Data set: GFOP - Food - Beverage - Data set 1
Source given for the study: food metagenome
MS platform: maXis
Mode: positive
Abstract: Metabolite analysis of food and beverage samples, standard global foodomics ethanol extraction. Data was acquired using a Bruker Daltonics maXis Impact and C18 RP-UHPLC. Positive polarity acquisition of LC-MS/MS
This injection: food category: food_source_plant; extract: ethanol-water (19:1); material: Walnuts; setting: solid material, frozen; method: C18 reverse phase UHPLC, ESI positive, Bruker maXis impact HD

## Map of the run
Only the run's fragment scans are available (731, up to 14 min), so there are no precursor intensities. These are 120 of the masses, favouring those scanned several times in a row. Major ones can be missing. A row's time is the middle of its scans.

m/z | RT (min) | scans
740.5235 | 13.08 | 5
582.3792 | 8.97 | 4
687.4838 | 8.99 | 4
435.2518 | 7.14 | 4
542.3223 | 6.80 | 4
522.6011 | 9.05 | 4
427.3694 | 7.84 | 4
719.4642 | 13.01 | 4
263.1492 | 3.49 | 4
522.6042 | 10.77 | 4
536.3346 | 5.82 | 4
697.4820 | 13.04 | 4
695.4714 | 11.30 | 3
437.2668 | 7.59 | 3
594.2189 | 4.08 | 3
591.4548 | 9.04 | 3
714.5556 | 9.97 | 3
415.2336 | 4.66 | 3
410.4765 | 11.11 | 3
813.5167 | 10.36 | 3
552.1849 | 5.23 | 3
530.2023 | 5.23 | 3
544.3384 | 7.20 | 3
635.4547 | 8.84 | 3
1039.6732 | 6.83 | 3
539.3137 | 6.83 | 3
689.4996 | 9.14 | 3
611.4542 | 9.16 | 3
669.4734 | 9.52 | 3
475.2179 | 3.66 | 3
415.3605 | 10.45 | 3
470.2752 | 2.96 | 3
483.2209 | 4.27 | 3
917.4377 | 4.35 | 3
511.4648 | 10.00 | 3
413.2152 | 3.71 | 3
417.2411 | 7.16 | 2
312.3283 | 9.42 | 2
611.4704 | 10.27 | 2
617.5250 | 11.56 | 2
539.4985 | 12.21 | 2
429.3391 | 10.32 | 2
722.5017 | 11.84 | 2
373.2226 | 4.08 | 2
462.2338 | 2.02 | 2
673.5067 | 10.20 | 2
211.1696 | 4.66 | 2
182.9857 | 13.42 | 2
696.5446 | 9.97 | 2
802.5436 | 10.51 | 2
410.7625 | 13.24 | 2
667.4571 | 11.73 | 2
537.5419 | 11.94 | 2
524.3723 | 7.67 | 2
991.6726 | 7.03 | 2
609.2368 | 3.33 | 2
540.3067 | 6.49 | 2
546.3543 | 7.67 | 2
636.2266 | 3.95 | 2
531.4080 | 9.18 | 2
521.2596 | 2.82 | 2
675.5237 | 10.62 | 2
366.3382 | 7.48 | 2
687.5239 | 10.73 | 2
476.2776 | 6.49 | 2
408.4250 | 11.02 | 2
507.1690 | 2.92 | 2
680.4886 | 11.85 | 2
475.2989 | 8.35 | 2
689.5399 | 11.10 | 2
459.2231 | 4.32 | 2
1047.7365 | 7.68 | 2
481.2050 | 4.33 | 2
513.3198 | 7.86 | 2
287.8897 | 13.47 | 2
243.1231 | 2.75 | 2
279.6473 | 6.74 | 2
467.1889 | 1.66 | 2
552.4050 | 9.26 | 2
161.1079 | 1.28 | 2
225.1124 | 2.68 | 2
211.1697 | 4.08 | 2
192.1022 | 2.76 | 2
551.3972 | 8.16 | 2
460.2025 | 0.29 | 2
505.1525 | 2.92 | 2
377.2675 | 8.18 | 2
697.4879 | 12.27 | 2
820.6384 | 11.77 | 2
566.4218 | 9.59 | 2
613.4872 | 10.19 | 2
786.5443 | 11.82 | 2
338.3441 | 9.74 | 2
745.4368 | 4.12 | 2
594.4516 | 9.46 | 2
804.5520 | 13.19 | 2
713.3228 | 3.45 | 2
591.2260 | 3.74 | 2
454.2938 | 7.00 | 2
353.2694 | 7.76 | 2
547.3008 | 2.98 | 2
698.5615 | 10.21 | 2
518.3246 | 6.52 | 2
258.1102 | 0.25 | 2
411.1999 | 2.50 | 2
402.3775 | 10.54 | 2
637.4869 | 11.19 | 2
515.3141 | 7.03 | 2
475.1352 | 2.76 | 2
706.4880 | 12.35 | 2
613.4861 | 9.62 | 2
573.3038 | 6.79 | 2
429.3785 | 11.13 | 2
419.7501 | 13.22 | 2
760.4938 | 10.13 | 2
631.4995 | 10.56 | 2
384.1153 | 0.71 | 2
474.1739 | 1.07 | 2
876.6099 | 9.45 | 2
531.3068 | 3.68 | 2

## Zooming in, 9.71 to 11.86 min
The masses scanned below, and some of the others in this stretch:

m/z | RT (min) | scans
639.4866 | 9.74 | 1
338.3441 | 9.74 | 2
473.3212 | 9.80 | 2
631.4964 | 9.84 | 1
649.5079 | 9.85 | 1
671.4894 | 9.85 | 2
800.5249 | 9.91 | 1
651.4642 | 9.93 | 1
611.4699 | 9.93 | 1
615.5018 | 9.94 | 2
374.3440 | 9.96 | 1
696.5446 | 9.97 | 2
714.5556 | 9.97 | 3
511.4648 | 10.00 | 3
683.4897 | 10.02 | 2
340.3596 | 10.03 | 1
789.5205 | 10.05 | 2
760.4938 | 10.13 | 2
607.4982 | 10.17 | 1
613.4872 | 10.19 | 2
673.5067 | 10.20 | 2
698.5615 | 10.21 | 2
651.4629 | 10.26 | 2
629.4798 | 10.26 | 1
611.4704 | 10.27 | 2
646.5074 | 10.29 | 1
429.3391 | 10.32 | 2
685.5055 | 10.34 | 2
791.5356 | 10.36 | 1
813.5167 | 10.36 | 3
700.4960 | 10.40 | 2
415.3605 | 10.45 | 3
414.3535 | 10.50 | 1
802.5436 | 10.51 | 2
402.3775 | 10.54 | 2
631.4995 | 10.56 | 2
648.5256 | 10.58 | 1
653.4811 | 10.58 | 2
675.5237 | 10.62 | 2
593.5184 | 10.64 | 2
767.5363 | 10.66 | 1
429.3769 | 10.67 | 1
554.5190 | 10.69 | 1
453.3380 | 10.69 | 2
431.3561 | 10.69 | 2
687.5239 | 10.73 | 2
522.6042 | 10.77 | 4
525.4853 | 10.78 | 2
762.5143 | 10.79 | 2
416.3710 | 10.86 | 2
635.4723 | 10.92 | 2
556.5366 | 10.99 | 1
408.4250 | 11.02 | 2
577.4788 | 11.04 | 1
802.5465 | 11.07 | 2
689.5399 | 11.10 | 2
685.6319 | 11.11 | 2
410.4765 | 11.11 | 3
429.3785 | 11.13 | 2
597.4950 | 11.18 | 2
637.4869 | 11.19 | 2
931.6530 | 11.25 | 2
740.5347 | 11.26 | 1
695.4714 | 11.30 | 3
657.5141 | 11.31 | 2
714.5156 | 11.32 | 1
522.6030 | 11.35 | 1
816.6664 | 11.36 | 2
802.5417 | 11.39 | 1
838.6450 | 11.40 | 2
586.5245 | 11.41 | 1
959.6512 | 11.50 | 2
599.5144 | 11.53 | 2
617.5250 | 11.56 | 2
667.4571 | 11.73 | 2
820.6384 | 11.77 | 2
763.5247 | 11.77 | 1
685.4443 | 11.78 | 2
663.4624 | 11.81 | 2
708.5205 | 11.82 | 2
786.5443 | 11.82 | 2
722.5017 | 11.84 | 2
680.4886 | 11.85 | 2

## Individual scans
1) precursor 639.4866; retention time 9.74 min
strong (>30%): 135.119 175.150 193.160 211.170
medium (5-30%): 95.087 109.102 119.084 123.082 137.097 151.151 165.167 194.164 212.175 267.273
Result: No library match. No confident formula. Small ions: 123.082 C8H11O+.

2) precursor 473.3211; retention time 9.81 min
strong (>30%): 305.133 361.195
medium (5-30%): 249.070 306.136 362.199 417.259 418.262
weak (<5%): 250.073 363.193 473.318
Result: Ion C29H46O3P+, likely [M+H]+ of C29H45O3P; structure open. Estimated probability 0.94. Class: Benzene and substituted derivatives.
Ranked candidates for C29H45O3P [M+H]+: CC(C)(C)c1ccc(OP(C)(=O)Oc2ccc(C(C)(C)C)cc2C(C)(C)C)c(C(C)(C)C)c1: 25%; bis(2,4-ditert-butylphenyl) methyl phosphite, COP(Oc1ccc(C(C)(C)C)cc1C(C)(C)C)Oc1ccc(C(C)(C)C)cc1C(C)(C)C: 14%; Cc1cc(C(C)(C)C)c(OP(O)Oc2ccc(C(C)(C)C)cc2C(C)(C)C)c(C(C)(C)C)c1: 11%; none of these: 50%
Peak assignments: 473.318 = C29H46O3P+ (precursor); 417.259 = C25H38O3P+ (C4H8 lost); 361.195 = C21H30O3P+; 305.133 = C17H22O3P+

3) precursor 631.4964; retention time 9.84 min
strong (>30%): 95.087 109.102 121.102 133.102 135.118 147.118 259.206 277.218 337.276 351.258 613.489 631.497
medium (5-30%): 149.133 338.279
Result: Best ion formula, uncertain: C39H67O6+. This ion alone may not settle the call. Estimated probability 0.63.
Peak assignments: 631.497 = C39H67O6+ (precursor); 337.276 = C21H37O3+; 277.218 = C18H29O2+; 259.206 = C18H27O+; 149.133 = C11H17+; 147.118 = C11H15+; 135.118 = C10H15+; 133.102 = C10H13+; 121.102 = C9H13+; 109.102 = C8H13+; 95.087 = C7H11+

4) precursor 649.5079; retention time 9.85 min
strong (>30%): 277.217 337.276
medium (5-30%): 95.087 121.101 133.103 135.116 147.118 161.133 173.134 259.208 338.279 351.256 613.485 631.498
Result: Best ion formula, uncertain: C39H69O7+.
Peak assignments: 631.498 = C39H67O6+ (H2O lost); 613.485 = C39H65O5+ (2 H2O lost); 337.276 = C21H37O3+; 277.217 = C18H29O2+; 259.208 = C18H27O+; 173.134 = C13H17+; 161.133 = C12H17+; 147.118 = C11H15+; 121.101 = C9H13+

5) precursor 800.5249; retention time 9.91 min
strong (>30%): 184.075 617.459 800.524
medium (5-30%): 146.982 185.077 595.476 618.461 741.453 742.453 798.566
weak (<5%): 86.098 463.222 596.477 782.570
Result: The ion is C44H76NNaO8P+. Estimated probability 0.93. Class: Glycerophospholipids. A better scan would help confirm this.
Peak assignments: 800.524 = C44H76NNaO8P+ (precursor); 595.476 = C39H63O4+; 146.982 = C2H5NaO4P+

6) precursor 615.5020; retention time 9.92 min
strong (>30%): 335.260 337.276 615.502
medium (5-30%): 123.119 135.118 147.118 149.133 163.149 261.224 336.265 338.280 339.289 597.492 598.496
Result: Best ion formula, uncertain: C39H67O5+.
Peak assignments: 615.502 = C39H67O5+ (precursor); 597.492 = C39H65O4+ (H2O lost); 337.276 = C21H37O3+; 335.260 = C21H35O3+; 163.149 = C12H19+; 149.133 = C11H17+; 147.118 = C11H15+; 135.118 = C10H15+

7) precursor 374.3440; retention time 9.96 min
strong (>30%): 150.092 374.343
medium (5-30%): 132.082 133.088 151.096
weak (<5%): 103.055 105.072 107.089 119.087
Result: Best ion formula, uncertain: C25H44NO+. Estimated probability 0.53.
Peak assignments: 374.343 = C25H44NO+ (precursor); 150.092 = C9H12NO+; 132.082 = C9H10N+

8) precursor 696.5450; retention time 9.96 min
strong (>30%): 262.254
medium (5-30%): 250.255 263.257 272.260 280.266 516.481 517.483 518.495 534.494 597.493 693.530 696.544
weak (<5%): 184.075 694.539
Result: Ion C40H74NO8+, likely [M+H]+ of C40H73NO8; structure open. Estimated probability 0.98. Class: Sphingolipids.
Peak assignments: 518.495 = C34H64NO2+; 516.481 = C34H62NO2+; 272.260 = C16H34NO2+; 262.254 = C18H32N+

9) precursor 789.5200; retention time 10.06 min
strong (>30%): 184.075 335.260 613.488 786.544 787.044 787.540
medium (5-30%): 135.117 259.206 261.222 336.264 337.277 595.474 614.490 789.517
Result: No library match. No confident formula. Losses from the precursor: C6H8O6 to 613.488. Small ions: 135.117 C10H15+.

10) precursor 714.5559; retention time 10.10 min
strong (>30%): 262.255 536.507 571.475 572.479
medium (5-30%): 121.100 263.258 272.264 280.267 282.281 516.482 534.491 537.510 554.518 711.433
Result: A weak lead: HexCer 34:2;O3, C40H75NO9, [M+H]+. Estimated probability 0.55.
Peak assignments: 571.475 = C37H63O4+; 554.518 = C34H68NO4+; 536.507 = C34H66NO3+; 534.491 = C34H64NO3+; 282.281 = C18H36NO+; 262.255 = C18H32N+

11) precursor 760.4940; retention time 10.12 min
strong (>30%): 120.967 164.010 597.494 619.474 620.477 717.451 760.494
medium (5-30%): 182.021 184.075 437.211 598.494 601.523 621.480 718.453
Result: The ion is C41H72NNaO8P+. Estimated probability 0.98. Class: Glycerophospholipids.
Peak assignments: 760.494 = C41H72NNaO8P+ (precursor); 717.451 = C39H67NaO8P+ (C2H5N lost); 601.523 = C39H69O4+; 437.211 = C23H34O6P+; 164.010 = C2H8NNaO4P+

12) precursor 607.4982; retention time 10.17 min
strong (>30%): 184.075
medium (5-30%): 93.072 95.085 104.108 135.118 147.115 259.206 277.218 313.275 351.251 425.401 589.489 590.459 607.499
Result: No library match. No confident formula. Small ions: 135.118 C10H15+, 104.108 C5H14NO+. Possible markers: 104.108 (choline).

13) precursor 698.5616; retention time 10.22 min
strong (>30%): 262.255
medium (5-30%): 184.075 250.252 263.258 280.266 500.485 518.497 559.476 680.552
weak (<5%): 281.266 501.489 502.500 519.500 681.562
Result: Ion C40H76NO8+, likely [M+H]+ of C40H75NO8; structure open. Estimated probability 0.98. Class: Sphingolipids.
Peak assignments: 680.552 = C40H74NO7+ (H2O lost); 518.497 = C34H64NO2+; 500.485 = C34H62NO+; 280.266 = C18H34NO+; 262.255 = C18H32N+

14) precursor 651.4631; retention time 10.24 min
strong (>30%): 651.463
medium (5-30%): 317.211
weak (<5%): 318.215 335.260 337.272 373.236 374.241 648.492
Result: Ion C39H64NaO6+, likely [M+Na]+ of C39H64O6; structure open. Estimated probability 0.75.
Peak assignments: 651.463 = C39H64NaO6+ (precursor); 373.236 = C21H34NaO4+; 337.272 = C19H38NaO3+; 335.260 = C21H35O3+

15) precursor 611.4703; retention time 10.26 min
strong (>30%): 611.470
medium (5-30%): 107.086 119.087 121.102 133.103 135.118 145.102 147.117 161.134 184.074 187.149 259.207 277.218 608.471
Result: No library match. No confident formula. Small ions: 161.134 C12H17+, 147.117 C11H15+, 145.102 C11H13+, 135.118 C10H15+, 121.102 C9H13+, 119.087 C9H11+, 107.086 C8H11+.

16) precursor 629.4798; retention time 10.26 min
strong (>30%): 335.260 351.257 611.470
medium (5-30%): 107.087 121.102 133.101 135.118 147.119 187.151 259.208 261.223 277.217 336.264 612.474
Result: Appears at about the same time as scan 14, and together they fit one molecule, C39H64O6, as [M+Na]+ there and [M+H]+ here. So this ion is probably C39H65O6+.
Peak assignments: 611.470 = C39H63O5+ (H2O lost); 335.260 = C21H35O3+; 277.217 = C18H29O2+; 261.223 = C18H29O+; 135.118 = C10H15+; 133.101 = C10H13+; 121.102 = C9H13+

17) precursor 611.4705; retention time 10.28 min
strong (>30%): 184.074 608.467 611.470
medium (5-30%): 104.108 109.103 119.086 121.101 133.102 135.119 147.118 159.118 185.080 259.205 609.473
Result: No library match. No confident formula. Small ions: 159.118 C12H15+, 133.102 C10H13+, 121.101 C9H13+, 119.086 C9H11+.

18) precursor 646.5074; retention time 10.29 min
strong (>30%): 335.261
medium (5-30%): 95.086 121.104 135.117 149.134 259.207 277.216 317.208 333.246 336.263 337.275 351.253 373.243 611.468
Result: Appears at about the same time as scan 14, and together they fit one molecule, C39H64O6, as [M+Na]+ there and [M+NH4]+ here. That would make the ion C39H68NO6+.
Peak assignments: 611.468 = C39H63O5+ (H2O + NH3 lost); 351.253 = C21H35O4+; 337.275 = C21H37O3+; 335.261 = C21H35O3+; 333.246 = C24H31N+•; 277.216 = C18H29O2+; 259.207 = C18H27O+; 149.134 = C11H17+; 135.117 = C10H15+; 95.086 = C7H11+

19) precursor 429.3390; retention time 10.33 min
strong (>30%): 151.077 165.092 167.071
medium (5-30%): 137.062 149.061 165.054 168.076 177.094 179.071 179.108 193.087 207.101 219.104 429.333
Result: The ion is C28H45O3+. Estimated probability 0.96. Class: Prenol lipids. A better scan would help confirm this.
Peak assignments: 429.333 = C28H45O3+ (precursor); 193.087 = C11H13O3+; 179.108 = C11H15O2+; 179.071 = C10H11O3+; 167.071 = C9H11O3+; 165.092 = C10H13O2+; 149.061 = C9H9O2+

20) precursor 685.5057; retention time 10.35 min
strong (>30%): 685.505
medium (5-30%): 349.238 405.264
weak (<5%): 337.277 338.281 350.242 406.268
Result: Ion C40H70NaO7+, likely [M+Na]+ of C40H70O7; structure open. Estimated probability 0.89.

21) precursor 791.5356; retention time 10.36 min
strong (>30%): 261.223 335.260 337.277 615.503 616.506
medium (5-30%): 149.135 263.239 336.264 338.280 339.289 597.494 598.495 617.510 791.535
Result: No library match. No confident formula. Losses from the precursor: C6H8O6 to 615.503.

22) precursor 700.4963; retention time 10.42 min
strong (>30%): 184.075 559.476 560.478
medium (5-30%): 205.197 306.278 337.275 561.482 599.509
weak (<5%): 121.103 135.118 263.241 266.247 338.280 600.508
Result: Best ion formula, uncertain: C38H71NO8P+. A better scan would help confirm this. Estimated probability 0.74.
Peak assignments: 559.476 = C36H63O4+; 337.275 = C21H37O3+

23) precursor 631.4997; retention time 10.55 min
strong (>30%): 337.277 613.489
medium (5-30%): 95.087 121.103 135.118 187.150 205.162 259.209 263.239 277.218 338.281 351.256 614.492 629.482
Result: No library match. No confident formula. Losses from the precursor: H2O to 613.489. Small ions: 135.118 C10H15+.

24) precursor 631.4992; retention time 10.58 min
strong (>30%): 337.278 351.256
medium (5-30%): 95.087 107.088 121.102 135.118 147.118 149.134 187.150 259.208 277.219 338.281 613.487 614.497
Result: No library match. No confident formula. Small ions: 121.102 C9H13+.

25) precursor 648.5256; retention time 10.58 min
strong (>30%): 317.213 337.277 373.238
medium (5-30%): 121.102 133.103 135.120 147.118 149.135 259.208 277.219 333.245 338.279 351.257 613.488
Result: Best ion formula, uncertain: C39H70NO6+. Estimated probability 0.80.
Peak assignments: 351.257 = C24H33NO+•; 337.277 = C24H35N+•; 333.245 = C21H33O3+; 317.213 = C20H29O3+; 259.208 = C18H27O+; 147.118 = C11H15+; 121.102 = C9H13+

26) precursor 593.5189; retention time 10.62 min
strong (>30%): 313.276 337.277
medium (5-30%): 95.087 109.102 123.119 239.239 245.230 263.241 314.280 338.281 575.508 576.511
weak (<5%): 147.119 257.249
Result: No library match. Tentative formulas, best first: C36H70N2O2P+ 0.19. Losses from the precursor: H2O to 575.508.

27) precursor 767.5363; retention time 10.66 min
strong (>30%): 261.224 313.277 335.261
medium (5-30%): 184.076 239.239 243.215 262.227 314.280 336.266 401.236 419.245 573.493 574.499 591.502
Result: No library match. No confident formula.

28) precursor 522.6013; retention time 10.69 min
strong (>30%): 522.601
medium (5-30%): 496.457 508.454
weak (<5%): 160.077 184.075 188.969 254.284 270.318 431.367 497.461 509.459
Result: Best ion formula, uncertain: C36H76N+. A better scan would help confirm this.

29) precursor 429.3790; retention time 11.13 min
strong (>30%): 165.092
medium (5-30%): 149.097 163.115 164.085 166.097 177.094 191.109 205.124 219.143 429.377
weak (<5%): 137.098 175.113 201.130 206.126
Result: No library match. No confident formula. Small ions: 165.092 C10H13O2+, 149.097 C10H13O+.

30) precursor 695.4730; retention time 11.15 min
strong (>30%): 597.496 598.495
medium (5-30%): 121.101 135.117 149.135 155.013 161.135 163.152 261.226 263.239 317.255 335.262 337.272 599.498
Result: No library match. No confident formula. Losses from the precursor: H3PO4 to 597.496. Small ions: 135.117 C10H15+, 121.101 C9H13+.

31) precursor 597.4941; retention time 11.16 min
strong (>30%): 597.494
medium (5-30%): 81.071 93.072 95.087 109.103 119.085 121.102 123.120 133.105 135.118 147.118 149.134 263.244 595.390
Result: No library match. No confident formula. Small ions: 135.118 C10H15+, 95.087 C7H11+.

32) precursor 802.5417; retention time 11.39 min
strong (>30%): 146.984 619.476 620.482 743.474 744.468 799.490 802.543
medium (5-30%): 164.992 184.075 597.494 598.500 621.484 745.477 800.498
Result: Lipid PC 36:5 (C44H78NO8P, [M+Na]+); chains and positions are not fixed.

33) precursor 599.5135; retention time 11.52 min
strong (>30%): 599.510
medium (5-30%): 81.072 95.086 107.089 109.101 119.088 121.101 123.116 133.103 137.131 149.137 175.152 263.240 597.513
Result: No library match. No confident formula. Small ions: 121.101 C9H13+, 109.101 C8H13+, 95.086 C7H11+.

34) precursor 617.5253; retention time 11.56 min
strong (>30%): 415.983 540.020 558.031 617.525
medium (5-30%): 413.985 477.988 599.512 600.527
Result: Likely inorganic or metal-containing ion. Estimated probability 0.65.

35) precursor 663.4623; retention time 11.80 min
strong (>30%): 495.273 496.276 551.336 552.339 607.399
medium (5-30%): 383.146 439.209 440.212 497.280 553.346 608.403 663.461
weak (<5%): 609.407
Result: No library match. Tentative formulas, best first: C35H68O9P+ 0.48. Losses from the precursor: C4H8 to 607.399.

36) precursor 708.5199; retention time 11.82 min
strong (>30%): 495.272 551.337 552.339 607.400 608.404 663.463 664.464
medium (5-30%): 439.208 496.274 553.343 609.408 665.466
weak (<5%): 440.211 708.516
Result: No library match. Tentative formulas, best first: C37H75NO9P+ 0.46. Losses from the precursor: C2H7N to 663.463.

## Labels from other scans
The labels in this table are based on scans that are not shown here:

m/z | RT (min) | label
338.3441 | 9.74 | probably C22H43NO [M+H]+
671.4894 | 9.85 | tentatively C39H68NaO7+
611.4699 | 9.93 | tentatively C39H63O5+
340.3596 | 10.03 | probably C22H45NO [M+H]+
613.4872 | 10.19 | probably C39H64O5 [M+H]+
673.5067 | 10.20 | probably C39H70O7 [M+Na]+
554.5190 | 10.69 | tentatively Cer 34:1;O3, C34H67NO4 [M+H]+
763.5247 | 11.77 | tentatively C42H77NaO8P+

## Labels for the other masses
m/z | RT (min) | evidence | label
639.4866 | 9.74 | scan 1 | unknown
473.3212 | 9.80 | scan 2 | probably C29H45O3P [M+H]+
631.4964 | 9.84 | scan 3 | tentatively C39H67O6+
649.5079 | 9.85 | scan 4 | tentatively C39H69O7+
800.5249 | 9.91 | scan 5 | probably C44H76NNaO8P+
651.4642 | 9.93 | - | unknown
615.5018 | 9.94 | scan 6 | tentatively C39H67O5+
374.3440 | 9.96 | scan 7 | tentatively C25H44NO+
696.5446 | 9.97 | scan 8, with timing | probably [M+H-H2O]+ of the molecule that gives 714.5556 (tentatively HexCer 34:2;O3)
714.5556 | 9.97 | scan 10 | tentatively HexCer 34:2;O3, C40H75NO9 [M+H]+
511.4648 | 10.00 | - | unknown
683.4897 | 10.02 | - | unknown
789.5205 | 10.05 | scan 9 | unknown
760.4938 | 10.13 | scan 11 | C41H72NNaO8P+
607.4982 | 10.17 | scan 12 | unknown
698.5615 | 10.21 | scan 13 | probably C40H75NO8 [M+H]+
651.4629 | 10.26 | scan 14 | probably C39H64O6 [M+Na]+
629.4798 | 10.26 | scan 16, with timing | probably [M+H]+ of the molecule that gives 651.4629 (C39H64O6)
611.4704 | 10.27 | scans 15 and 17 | unknown
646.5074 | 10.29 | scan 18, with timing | probably [M+NH4]+ of the molecule that gives 651.4629 (C39H64O6)
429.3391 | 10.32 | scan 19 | probably C28H45O3+
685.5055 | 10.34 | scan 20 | probably C40H70O7 [M+Na]+
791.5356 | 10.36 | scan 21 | unknown
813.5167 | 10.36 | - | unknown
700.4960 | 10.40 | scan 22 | tentatively C38H71NO8P+
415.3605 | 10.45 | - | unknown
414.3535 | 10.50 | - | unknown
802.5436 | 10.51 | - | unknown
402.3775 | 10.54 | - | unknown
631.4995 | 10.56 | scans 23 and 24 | unknown
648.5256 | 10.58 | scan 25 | tentatively C39H70NO6+
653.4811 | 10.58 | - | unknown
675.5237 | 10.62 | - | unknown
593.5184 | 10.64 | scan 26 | unknown
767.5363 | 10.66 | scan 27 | unknown
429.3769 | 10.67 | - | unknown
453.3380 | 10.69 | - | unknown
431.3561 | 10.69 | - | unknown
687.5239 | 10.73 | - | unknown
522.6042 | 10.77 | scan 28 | tentatively C36H76N+
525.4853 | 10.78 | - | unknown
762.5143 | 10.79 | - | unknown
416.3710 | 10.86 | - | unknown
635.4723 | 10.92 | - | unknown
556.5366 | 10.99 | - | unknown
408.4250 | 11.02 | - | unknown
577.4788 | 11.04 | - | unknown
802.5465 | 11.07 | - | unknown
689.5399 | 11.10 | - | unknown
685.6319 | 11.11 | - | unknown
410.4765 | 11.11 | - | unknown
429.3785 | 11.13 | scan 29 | unknown
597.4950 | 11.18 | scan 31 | unknown
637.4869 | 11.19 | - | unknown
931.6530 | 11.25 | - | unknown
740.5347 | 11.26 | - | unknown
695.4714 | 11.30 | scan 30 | unknown
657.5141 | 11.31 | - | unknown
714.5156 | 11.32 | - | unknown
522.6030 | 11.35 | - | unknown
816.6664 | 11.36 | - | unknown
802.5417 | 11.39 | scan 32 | likely PC 36:5, C44H78NO8P [M+Na]+
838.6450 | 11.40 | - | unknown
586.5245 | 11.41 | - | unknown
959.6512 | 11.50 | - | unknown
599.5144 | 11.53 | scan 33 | unknown
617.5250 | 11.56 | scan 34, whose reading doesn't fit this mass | unknown
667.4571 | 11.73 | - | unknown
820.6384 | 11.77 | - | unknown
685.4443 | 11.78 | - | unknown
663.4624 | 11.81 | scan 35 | unknown
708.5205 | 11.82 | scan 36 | unknown
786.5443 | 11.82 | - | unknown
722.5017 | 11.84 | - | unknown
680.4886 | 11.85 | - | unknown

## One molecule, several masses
- At 9.97 min, 2 masses probably come from one molecule, tentatively HexCer 34:2;O3 (C40H75NO9): 714.5556 [M+H]+ and 696.5446 [M+H-H2O]+.
- At 10.26 min, 3 masses probably come from one molecule, C39H64O6: 651.4629 [M+Na]+, 629.4798 [M+H]+ and 646.5074 [M+NH4]+.